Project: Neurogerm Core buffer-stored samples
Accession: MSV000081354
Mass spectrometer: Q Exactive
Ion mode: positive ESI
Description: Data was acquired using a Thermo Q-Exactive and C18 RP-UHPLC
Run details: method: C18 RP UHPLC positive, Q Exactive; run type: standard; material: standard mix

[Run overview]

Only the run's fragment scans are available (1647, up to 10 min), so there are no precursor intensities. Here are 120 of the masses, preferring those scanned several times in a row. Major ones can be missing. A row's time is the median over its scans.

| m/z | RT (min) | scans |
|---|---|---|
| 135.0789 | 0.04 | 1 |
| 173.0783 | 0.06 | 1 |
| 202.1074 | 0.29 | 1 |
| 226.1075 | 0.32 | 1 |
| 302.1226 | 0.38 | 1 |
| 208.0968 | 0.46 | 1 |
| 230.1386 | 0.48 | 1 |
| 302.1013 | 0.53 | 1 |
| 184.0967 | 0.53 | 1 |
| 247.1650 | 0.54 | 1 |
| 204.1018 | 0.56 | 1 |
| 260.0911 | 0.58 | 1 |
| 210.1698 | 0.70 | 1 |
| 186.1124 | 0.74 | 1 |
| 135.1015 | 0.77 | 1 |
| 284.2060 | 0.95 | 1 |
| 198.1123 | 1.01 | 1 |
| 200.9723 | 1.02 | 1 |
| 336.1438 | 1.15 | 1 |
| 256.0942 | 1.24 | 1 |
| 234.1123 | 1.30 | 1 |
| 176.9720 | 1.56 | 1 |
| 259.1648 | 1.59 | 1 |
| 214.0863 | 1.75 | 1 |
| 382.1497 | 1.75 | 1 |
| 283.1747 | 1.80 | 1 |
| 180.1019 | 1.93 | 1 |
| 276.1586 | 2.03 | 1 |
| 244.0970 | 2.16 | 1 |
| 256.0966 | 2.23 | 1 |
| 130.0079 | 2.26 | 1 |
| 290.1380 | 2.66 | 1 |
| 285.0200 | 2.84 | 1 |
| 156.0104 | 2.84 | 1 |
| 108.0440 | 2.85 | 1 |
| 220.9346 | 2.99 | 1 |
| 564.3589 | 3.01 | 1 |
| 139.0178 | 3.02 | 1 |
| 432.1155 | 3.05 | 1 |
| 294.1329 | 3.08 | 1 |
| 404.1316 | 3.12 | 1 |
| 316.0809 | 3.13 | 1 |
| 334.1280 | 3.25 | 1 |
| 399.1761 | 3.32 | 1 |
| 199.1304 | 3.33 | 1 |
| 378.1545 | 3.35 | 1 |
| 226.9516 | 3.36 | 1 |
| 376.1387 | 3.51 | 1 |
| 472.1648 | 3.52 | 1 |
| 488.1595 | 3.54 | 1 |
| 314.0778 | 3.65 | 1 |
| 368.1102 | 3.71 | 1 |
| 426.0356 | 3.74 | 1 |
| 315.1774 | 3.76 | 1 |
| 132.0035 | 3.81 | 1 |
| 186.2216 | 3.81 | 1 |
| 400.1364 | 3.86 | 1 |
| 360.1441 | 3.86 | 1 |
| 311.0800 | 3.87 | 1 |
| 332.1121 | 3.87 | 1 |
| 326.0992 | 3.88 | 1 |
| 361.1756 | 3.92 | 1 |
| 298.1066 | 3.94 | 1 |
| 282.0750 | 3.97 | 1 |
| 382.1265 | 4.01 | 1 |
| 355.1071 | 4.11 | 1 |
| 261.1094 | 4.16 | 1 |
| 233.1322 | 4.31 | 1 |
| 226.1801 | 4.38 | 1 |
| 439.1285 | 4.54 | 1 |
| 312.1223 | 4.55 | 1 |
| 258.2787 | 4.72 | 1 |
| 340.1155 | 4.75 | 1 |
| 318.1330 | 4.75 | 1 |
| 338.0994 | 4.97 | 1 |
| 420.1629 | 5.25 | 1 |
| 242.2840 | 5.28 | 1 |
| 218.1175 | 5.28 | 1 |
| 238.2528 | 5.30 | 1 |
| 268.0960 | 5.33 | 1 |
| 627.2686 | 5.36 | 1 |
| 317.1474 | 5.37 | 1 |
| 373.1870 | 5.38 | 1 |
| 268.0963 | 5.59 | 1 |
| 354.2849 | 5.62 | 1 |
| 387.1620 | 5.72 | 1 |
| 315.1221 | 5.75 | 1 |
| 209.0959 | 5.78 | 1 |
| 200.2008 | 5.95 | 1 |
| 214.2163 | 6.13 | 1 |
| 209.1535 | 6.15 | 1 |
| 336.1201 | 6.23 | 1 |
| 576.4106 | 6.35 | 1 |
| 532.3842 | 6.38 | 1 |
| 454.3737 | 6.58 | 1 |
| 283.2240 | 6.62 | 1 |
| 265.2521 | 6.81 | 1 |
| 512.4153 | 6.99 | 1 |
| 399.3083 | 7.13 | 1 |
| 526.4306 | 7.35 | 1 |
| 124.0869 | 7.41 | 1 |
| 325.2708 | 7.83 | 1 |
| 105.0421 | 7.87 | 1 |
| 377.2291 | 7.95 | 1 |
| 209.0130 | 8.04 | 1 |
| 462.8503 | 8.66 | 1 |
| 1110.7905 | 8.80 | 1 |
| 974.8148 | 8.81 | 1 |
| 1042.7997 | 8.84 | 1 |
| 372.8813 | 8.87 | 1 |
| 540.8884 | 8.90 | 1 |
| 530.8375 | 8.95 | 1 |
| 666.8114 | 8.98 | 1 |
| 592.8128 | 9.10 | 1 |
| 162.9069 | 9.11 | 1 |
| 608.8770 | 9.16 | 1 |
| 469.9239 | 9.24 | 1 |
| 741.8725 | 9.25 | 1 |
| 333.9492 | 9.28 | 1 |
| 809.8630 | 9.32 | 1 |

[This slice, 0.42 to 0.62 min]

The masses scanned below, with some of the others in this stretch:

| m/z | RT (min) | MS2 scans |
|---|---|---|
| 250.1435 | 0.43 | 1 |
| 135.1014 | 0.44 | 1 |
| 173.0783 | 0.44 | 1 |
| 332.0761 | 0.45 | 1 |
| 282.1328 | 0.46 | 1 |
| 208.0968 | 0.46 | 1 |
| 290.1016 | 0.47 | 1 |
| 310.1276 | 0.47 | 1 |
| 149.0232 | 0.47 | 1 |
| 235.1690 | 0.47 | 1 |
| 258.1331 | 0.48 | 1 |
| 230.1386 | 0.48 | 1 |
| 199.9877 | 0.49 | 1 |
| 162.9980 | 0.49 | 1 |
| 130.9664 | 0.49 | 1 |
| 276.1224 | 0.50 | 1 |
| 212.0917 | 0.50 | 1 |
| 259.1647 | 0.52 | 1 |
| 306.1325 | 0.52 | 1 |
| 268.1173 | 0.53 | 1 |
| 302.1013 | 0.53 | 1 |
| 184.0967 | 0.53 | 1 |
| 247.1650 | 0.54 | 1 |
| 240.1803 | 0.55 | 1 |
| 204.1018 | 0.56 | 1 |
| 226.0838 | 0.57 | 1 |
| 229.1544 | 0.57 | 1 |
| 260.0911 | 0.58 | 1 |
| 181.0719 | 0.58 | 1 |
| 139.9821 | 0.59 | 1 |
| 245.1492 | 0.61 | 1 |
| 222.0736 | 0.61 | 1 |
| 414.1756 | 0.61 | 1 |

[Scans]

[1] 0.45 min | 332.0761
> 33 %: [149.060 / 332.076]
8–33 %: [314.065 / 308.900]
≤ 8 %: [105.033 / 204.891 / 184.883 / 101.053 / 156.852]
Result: Mass differences fit H2O to 314.065. Ranked ion formulas (unconfirmed): C16H14NO7+ 0.88. Top candidate: [M+H]+ of C16H13NO7. Assuming C16H14NO7+: fragments: 314.065 C16H12NO6+, 149.060 C9H9O2+, 105.033 C7H5O+. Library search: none.

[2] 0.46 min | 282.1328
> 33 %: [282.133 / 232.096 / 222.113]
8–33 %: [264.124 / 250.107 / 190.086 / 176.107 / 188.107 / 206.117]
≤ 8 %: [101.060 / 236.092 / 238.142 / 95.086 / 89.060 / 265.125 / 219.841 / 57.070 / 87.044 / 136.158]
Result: Likely formula C14H19NO5 ([M+H]+, ion C14H20NO5+).
Fragment ions: 282.133 = precursor | 264.124 = C14H18NO4+ loss of H2O | 250.107 = C13H16NO4+ loss of CH4O | 236.092 = C12H14NO4+ loss of C2H6O | 232.096 = C13H14NO3+ | 222.113 = C12H16NO3+ loss of C2H4O2 | 206.117 = C12H16NO2+ loss of C2H4O3 | 190.086 = C11H12NO2+ loss of C3H8O3 | 188.107 = C12H14NO+ loss of C2H6O4 | 176.107 = C11H14NO+ loss of C3H6O4 | 101.060 = C5H9O2+ loss of C9H11NO3 | 95.086 = C7H11+ loss of C7H9NO5 | 89.060 = C4H9O2+ loss of C10H11NO3 | 87.044 = C4H7O2+ loss of C10H13NO3 | 57.070 = C4H9+
Candidates for C14H19NO5 [M+H]+, with the chance of each: Sanfetrinem, COC1CCCC2C1=C(C(=O)O)N1C(=O)C(C(C)O)C21 (34%) | COC1CCN2OC34C=CC(O)CC3(OC(=O)C4)C2C1 (8%) | CC=C(C(=O)O)C1NC(C(=O)O)=C2C(OC)CCCC21 (4%) | not listed (54%)

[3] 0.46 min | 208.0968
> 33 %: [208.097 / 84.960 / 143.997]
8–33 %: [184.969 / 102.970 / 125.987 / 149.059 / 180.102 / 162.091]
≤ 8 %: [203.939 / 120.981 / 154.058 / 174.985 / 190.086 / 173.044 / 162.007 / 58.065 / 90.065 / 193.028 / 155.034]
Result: Probably not a sample metabolite as such: calcium adduct ion, CaC5H18N3O3+.

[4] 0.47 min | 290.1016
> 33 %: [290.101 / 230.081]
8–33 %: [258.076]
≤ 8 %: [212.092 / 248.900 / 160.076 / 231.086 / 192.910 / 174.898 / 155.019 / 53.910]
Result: Ion formula probably C15H16NO5+.
Fragment ions: 290.101 = precursor | 258.076 = C14H12NO4+ loss of CH4O | 230.081 = C13H12NO3+ loss of C2H4O2 | 160.076 = C10H10NO+ loss of C5H6O4

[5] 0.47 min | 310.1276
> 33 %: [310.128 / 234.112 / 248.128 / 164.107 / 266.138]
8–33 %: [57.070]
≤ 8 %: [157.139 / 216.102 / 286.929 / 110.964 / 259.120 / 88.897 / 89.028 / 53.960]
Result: Ion formula probably C15H20NO6+. This ion alone may not settle the call.
Fragment ions: 310.128 = precursor | 266.138 = C14H20NO4+ loss of CO2 | 248.128 = C14H18NO3+ loss of CH2O3 | 234.112 = C13H16NO3+ loss of C2H4O3 | 216.102 = C13H14NO2+ loss of C2H6O4 | 164.107 = C10H14NO+ loss of C5H6O5 | 57.070 = C4H9+

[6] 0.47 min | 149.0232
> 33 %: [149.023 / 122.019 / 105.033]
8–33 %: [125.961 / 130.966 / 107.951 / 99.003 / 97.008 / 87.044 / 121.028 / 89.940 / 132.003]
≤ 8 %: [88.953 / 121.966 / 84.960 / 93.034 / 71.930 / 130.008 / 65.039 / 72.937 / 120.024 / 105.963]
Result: Ion formula probably C8H5O3+. A better scan would help confirm this.

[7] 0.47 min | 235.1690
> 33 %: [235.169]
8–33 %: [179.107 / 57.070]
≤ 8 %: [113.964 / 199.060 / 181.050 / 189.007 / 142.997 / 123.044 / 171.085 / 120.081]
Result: Tentatively 3,5-Ditert-butyl-4-hydroxybenzaldehyde, CC(C)(C)c1cc(C=O)cc(C(C)(C)C)c1O (C15H22O2, [M+H]+).
Fragment ions: 235.169 = precursor | 179.107 = C11H15O2+ loss of C4H8 | 123.044 = C7H7O2+ loss of C8H16 | 57.070 = C4H9+ loss of C11H14O2
Candidates for C15H22O2 [M+H]+, with the chance of each: 3,5-Ditert-butyl-4-hydroxybenzaldehyde, CC(C)(C)c1cc(C=O)cc(C(C)(C)C)c1O (53%) | 3,5-Di-tert-butylsalicylaldehyde, CC(C)(C)c1cc(C=O)c(O)c(C(C)(C)C)c1 (6%) | not listed (41%)

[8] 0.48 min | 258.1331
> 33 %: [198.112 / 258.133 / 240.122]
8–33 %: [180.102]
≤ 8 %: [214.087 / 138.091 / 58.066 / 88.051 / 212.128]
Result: Likely formula C12H19NO5 ([M+H]+, ion C12H20NO5+).
Fragment ions: 258.133 = precursor | 240.122 = C12H18NO4+ loss of H2O | 198.112 = C10H16NO3+ loss of C2H4O2 | 180.102 = C10H14NO2+ loss of C2H6O3

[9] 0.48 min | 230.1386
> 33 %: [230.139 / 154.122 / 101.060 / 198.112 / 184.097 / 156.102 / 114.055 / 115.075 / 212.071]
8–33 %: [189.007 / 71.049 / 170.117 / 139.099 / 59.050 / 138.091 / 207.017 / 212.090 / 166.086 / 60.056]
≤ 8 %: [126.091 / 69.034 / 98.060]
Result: Ion formula C11H20NO4+; adduct and structure open.
Fragment ions: 230.139 = precursor | 198.112 = C10H16NO3+ loss of CH4O | 184.097 = C9H14NO3+ loss of C2H6O | 170.117 = C9H16NO2+ loss of C2H4O2 | 166.086 = C9H12NO2+ | 156.102 = C8H14NO2+ loss of C3H6O2 | 154.122 = C9H16NO+ loss of C2H4O3 | 138.091 = C8H12NO+ loss of C3H8O3 | 126.091 = C7H12NO+ loss of C4H8O3 | 115.075 = C6H11O2+ loss of C5H9NO2 | 114.055 = C5H8NO2+ loss of C6H12O2 | 101.060 = C5H9O2+ loss of C6H11NO2 | 98.060 = C5H8NO+ loss of C6H12O3 | 71.049 = C4H7O+ loss of C7H13NO3 | 69.034 = C4H5O+ loss of C7H15NO3 | 59.050 = C3H7O+ loss of C8H13NO3

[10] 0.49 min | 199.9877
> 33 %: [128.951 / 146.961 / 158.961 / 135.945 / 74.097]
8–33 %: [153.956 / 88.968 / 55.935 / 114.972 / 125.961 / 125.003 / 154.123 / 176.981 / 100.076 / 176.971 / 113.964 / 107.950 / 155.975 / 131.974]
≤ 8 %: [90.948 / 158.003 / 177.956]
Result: Likely inorganic or metal-containing ion.

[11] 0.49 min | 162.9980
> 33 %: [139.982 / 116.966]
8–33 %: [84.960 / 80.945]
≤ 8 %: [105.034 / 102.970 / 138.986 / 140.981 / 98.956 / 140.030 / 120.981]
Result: Likely inorganic or metal-containing ion.

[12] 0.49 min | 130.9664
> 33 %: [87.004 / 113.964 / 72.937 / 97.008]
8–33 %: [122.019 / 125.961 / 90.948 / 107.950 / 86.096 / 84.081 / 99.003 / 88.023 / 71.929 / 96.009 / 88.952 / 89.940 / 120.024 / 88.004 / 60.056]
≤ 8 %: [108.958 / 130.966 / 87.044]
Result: Probably not a sample metabolite as such: iron adduct ion, FeC2H5NO2+.

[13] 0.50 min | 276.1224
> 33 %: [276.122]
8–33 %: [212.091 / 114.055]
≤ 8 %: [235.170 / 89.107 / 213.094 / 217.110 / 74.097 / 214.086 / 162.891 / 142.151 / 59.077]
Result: Ion formula probably C15H18NO4+. This ion alone may not settle the call.
Fragment ions: 276.122 = precursor | 217.110 = C13H15NO2+• | 214.086 = C13H12NO2+ loss of C2H6O2 | 212.091 = C10H14NO4+ loss of C5H4 | 114.055 = C5H8NO2+ loss of C10H10O2 | 74.097 = C4H12N+

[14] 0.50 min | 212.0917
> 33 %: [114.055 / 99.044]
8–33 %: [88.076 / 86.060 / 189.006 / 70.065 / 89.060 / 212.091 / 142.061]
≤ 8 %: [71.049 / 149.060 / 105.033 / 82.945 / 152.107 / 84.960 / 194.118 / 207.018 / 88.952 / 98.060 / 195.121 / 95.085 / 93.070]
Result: Ion formula C10H14NO4+; adduct and structure open.
Fragment ions: 212.091 = precursor | 149.060 = C9H9O2+ loss of CH5NO2 | 114.055 = C5H8NO2+ loss of C5H6O2 | 105.033 = C7H5O+ loss of C3H9NO3 | 99.044 = C5H7O2+ loss of C5H7NO2 | 98.060 = C5H8NO+ loss of C5H6O3 | 95.085 = C7H11+ loss of C3H3NO4 | 93.070 = C7H9+ loss of C3H5NO4 | 89.060 = C4H9O2+ loss of C6H5NO2 | 88.076 = C4H10NO+ loss of C6H4O3 | 86.060 = C4H8NO+ loss of C6H6O3 | 71.049 = C4H7O+ loss of C6H7NO3 | 70.065 = C4H8N+ loss of C6H6O4

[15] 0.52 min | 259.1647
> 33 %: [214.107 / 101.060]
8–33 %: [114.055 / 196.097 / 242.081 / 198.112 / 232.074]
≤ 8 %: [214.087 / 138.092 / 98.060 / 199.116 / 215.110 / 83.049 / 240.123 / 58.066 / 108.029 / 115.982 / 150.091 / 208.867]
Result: Ion formula C12H23N2O4+; adduct and structure open.
Fragment ions: 214.107 = C10H16NO4+ loss of C2H7N | 198.112 = C10H16NO3+ loss of C2H7NO | 196.097 = C10H14NO3+ | 138.092 = C8H12NO+ loss of C4H11NO3 | 114.055 = C5H8NO2+ loss of C7H15NO2 | 101.060 = C5H9O2+ loss of C7H14N2O2 | 98.060 = C5H8NO+ loss of C7H15NO3

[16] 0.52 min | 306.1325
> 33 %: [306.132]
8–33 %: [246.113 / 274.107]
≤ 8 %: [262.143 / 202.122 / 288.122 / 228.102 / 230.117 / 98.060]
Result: Likely formula C16H19NO5 ([M+H]+, ion C16H20NO5+).
Fragment ions: 306.132 = precursor | 288.122 = C16H18NO4+ loss of H2O | 274.107 = C15H16NO4+ loss of CH4O | 262.143 = C15H20NO3+ loss of CO2 | 246.113 = C14H16NO3+ loss of C2H4O2 | 230.117 = C14H16NO2+ loss of C2H4O3 | 228.102 = C14H14NO2+ loss of C2H6O3 | 202.122 = C13H16NO+ loss of C3H4O4 | 98.060 = C5H8NO+

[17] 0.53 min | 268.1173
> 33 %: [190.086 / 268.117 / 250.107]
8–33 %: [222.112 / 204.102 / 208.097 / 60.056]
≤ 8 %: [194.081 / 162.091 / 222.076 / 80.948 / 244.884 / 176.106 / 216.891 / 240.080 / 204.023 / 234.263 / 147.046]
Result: Likely formula C13H17NO5 ([M+H]+, ion C13H18NO5+). Likely class: Carboxylic acids and derivatives.
Fragment ions: 268.117 = precursor | 250.107 = C13H16NO4+ loss of H2O | 222.112 = C12H16NO3+ loss of CH2O2 | 208.097 = C11H14NO3+ loss of C2H4O2 | 204.102 = C12H14NO2+ loss of CH2O2 + H2O | 194.081 = C10H12NO3+ loss of C3H6O2 | 190.086 = C11H12NO2+ loss of C2H6O3 | 162.091 = C10H12NO+ loss of C3H6O4

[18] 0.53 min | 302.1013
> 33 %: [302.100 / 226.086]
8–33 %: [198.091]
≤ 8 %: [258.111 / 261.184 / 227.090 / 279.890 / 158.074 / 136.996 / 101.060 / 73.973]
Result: Mass differences fit CO2 to 258.111. Ranked ion formulas (unconfirmed): C16H16NO5+ 0.84. Top candidate: [M+H]+ of C16H15NO5. Assuming C16H16NO5+: fragments: 258.111 C15H16NO3+, 226.086 C14H12NO2+, 198.091 C13H12NO+, 101.060 C5H9O2+. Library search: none.

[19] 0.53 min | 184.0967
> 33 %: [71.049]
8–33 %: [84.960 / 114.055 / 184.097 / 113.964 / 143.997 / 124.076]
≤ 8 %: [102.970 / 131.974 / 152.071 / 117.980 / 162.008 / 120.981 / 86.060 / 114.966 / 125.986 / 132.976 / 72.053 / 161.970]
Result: Ion formula C9H14NO3+; adduct and structure open. A better scan would help confirm this.
Fragment ions: 184.097 = precursor | 152.071 = C8H10NO2+ loss of CH4O | 124.076 = C7H10NO+ loss of C2H4O2 | 114.055 = C5H8NO2+ loss of C4H6O | 71.049 = C4H7O+ loss of C5H7NO2

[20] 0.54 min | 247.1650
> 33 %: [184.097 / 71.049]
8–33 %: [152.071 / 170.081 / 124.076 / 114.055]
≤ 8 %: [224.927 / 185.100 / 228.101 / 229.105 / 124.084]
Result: Likely formula C11H19NO4 ([M+NH4]+, ion C11H23N2O4+).
Fragment ions: 184.097 = C9H14NO3+ | 170.081 = C8H12NO3+ | 152.071 = C8H10NO2+ | 124.076 = C7H10NO+ | 114.055 = C5H8NO2+ loss of C6H15NO2 | 71.049 = C4H7O+ loss of C7H16N2O3

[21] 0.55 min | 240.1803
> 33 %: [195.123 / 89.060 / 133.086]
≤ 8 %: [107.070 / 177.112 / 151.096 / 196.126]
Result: [M+NH4]+ of C10H22O5, probably 3,6,9,12-Tetraoxatetradecan-1-ol, CCOCCOCCOCCOCCO.
Fragment ions: 195.123 = C8H19O5+ loss of C2H7N | 177.112 = C8H17O4+ | 151.096 = C6H15O4+ (piece *OCCOCCOCCO) | 107.070 = C4H11O3+ (piece *OCCOCCO) | 89.060 = C4H9O2+
Candidates for C10H22O5 [M+NH4]+, with the chance of each: 3,6,9,12-Tetraoxatetradecan-1-ol, CCOCCOCCOCCOCCO (73%) | not listed (27%)

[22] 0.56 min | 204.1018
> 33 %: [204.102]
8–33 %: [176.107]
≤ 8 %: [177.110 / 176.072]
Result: Likely formula C12H13NO2 ([M+H]+, ion C12H14NO2+).
Fragment ions: 204.102 = precursor | 176.107 = C11H14NO+ loss of CO
Candidates for C12H13NO2 [M+H]+, with the chance of each: 1-ethyl-5-hydroxy-2-methylindole-3-carbaldehyde, CCn1c(C)c(C=O)c2cc(O)ccc21 (37%) | not listed (63%)

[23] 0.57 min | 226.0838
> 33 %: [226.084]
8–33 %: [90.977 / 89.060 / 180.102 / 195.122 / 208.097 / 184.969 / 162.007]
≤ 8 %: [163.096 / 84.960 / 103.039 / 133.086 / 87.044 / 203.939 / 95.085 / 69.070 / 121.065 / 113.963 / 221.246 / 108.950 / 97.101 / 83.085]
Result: Elutes with scan 22, and together they fit one molecule, C12H13NO2, as [M+H]+ there and [M+Na]+ here. That would make the ion C12H13NNaO2+.

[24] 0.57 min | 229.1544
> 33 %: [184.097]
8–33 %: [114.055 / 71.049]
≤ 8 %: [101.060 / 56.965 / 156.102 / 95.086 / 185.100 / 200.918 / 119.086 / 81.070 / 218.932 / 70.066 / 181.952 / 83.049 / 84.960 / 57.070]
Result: Likely formula C11H17NO3 ([M+NH4]+, ion C11H21N2O3+).
Fragment ions: 184.097 = C9H14NO3+ loss of C2H7N | 156.102 = C8H14NO2+ loss of C3H7NO | 114.055 = C5H8NO2+ loss of C6H13NO | 101.060 = C5H9O2+ loss of C6H12N2O | 95.086 = C7H11+ loss of C4H10N2O3 | 71.049 = C4H7O+ loss of C7H14N2O2

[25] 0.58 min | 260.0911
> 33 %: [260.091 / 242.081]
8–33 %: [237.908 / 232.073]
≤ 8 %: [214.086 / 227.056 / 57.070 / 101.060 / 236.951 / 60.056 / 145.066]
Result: Likely formula C14H13NO4 ([M+H]+, ion C14H14NO4+).
Fragment ions: 260.091 = precursor | 242.081 = C14H12NO3+ loss of H2O | 232.073 = C13H12O4+• | 214.086 = C13H12NO2+ loss of CH2O2
Candidates for C14H13NO4 [M+H]+, with the chance of each: droxacin, CCn1cc(C(=O)O)c(=O)c2cc3c(cc21)CCO3 (44%) | CC1(C)Cc2cc3c(=O)c(C(=O)O)c[nH]c3cc2O1 (4%) | 3-(6-methoxy-1-methyl-2-oxoquinolin-3-yl)prop-2-enoic acid, COc1ccc2c(c1)cc(C=CC(=O)O)c(=O)n2C (3%) | not listed (49%)

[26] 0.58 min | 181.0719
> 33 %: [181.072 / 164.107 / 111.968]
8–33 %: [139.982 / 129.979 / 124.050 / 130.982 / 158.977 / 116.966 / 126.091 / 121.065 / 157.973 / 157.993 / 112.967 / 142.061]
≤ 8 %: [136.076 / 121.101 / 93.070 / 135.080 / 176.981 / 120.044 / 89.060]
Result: Ion formula probably C7H9N4O2+. The call may need more than this one scan. Some main peaks are unassigned, so the spectrum may be mixed.

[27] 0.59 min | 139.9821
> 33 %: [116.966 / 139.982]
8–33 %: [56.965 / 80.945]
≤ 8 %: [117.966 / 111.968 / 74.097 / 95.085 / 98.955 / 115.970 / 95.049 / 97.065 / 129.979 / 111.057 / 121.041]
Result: Likely inorganic or metal-containing ion. A better scan would help confirm this.

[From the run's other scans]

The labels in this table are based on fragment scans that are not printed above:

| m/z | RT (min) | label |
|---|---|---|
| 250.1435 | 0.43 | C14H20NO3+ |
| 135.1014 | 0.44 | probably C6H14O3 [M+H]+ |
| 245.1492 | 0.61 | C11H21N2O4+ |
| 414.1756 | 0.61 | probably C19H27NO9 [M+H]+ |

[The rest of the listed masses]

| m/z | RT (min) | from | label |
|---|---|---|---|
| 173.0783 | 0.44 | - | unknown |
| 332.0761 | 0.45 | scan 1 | unknown |
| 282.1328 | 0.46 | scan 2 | probably C14H19NO5 [M+H]+ |
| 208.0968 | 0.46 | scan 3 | probably a calcium adduct ion |
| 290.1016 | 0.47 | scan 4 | tentatively C15H16NO5+ |
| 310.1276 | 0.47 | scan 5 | tentatively C15H20NO6+ |
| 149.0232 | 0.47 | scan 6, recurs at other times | tentatively C8H5O3+ (perhaps background, or a peak's tail) |
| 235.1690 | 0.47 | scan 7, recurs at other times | tentatively 3,5-Ditert-butyl-4-hydroxybenzaldehyde, C15H22O2 [M+H]+, usually a lab contaminant (perhaps background, or a peak's tail) |
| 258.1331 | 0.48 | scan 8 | probably C12H19NO5 [M+H]+ |
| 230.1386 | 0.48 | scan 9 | C11H20NO4+ |
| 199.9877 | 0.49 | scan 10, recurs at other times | probably an inorganic or metal-containing ion (perhaps background, or a peak's tail) |
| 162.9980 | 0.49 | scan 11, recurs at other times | probably an inorganic or metal-containing ion (perhaps background, or a peak's tail) |
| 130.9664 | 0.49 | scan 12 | probably an iron adduct ion |
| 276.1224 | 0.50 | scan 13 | tentatively C15H18NO4+ |
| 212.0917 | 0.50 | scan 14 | C10H14NO4+ |
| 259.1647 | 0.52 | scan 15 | C12H23N2O4+ |
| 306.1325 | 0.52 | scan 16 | probably C16H19NO5 [M+H]+ |
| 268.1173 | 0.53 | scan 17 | probably C13H17NO5 [M+H]+ |
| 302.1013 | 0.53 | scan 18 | unknown |
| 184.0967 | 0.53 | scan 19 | probably C9H14NO3+ |
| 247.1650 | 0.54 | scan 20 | probably C11H19NO4 [M+NH4]+ |
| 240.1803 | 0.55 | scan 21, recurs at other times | likely 3,6,9,12-Tetraoxatetradecan-1-ol, C10H22O5 [M+NH4]+, usually a lab contaminant (perhaps background, or a peak's tail) |
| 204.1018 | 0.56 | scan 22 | probably C12H13NO2 [M+H]+ |
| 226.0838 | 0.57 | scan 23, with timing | probably [M+Na]+ of the molecule that gives 204.1018 (C12H13NO2) |
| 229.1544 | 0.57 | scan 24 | probably C11H17NO3 [M+NH4]+ |
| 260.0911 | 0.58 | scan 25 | probably C14H13NO4 [M+H]+ |
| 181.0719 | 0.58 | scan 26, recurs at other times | tentatively C7H9N4O2+ (the spectrum may be mixed) (perhaps background, or a peak's tail) |
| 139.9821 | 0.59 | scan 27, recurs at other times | probably an inorganic or metal-containing ion (perhaps background, or a peak's tail) |
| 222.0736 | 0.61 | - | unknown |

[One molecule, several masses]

- At 0.56 min, 2 masses probably come from one molecule, C12H13NO2: 204.1018 [M+H]+ and 226.0838 [M+Na]+.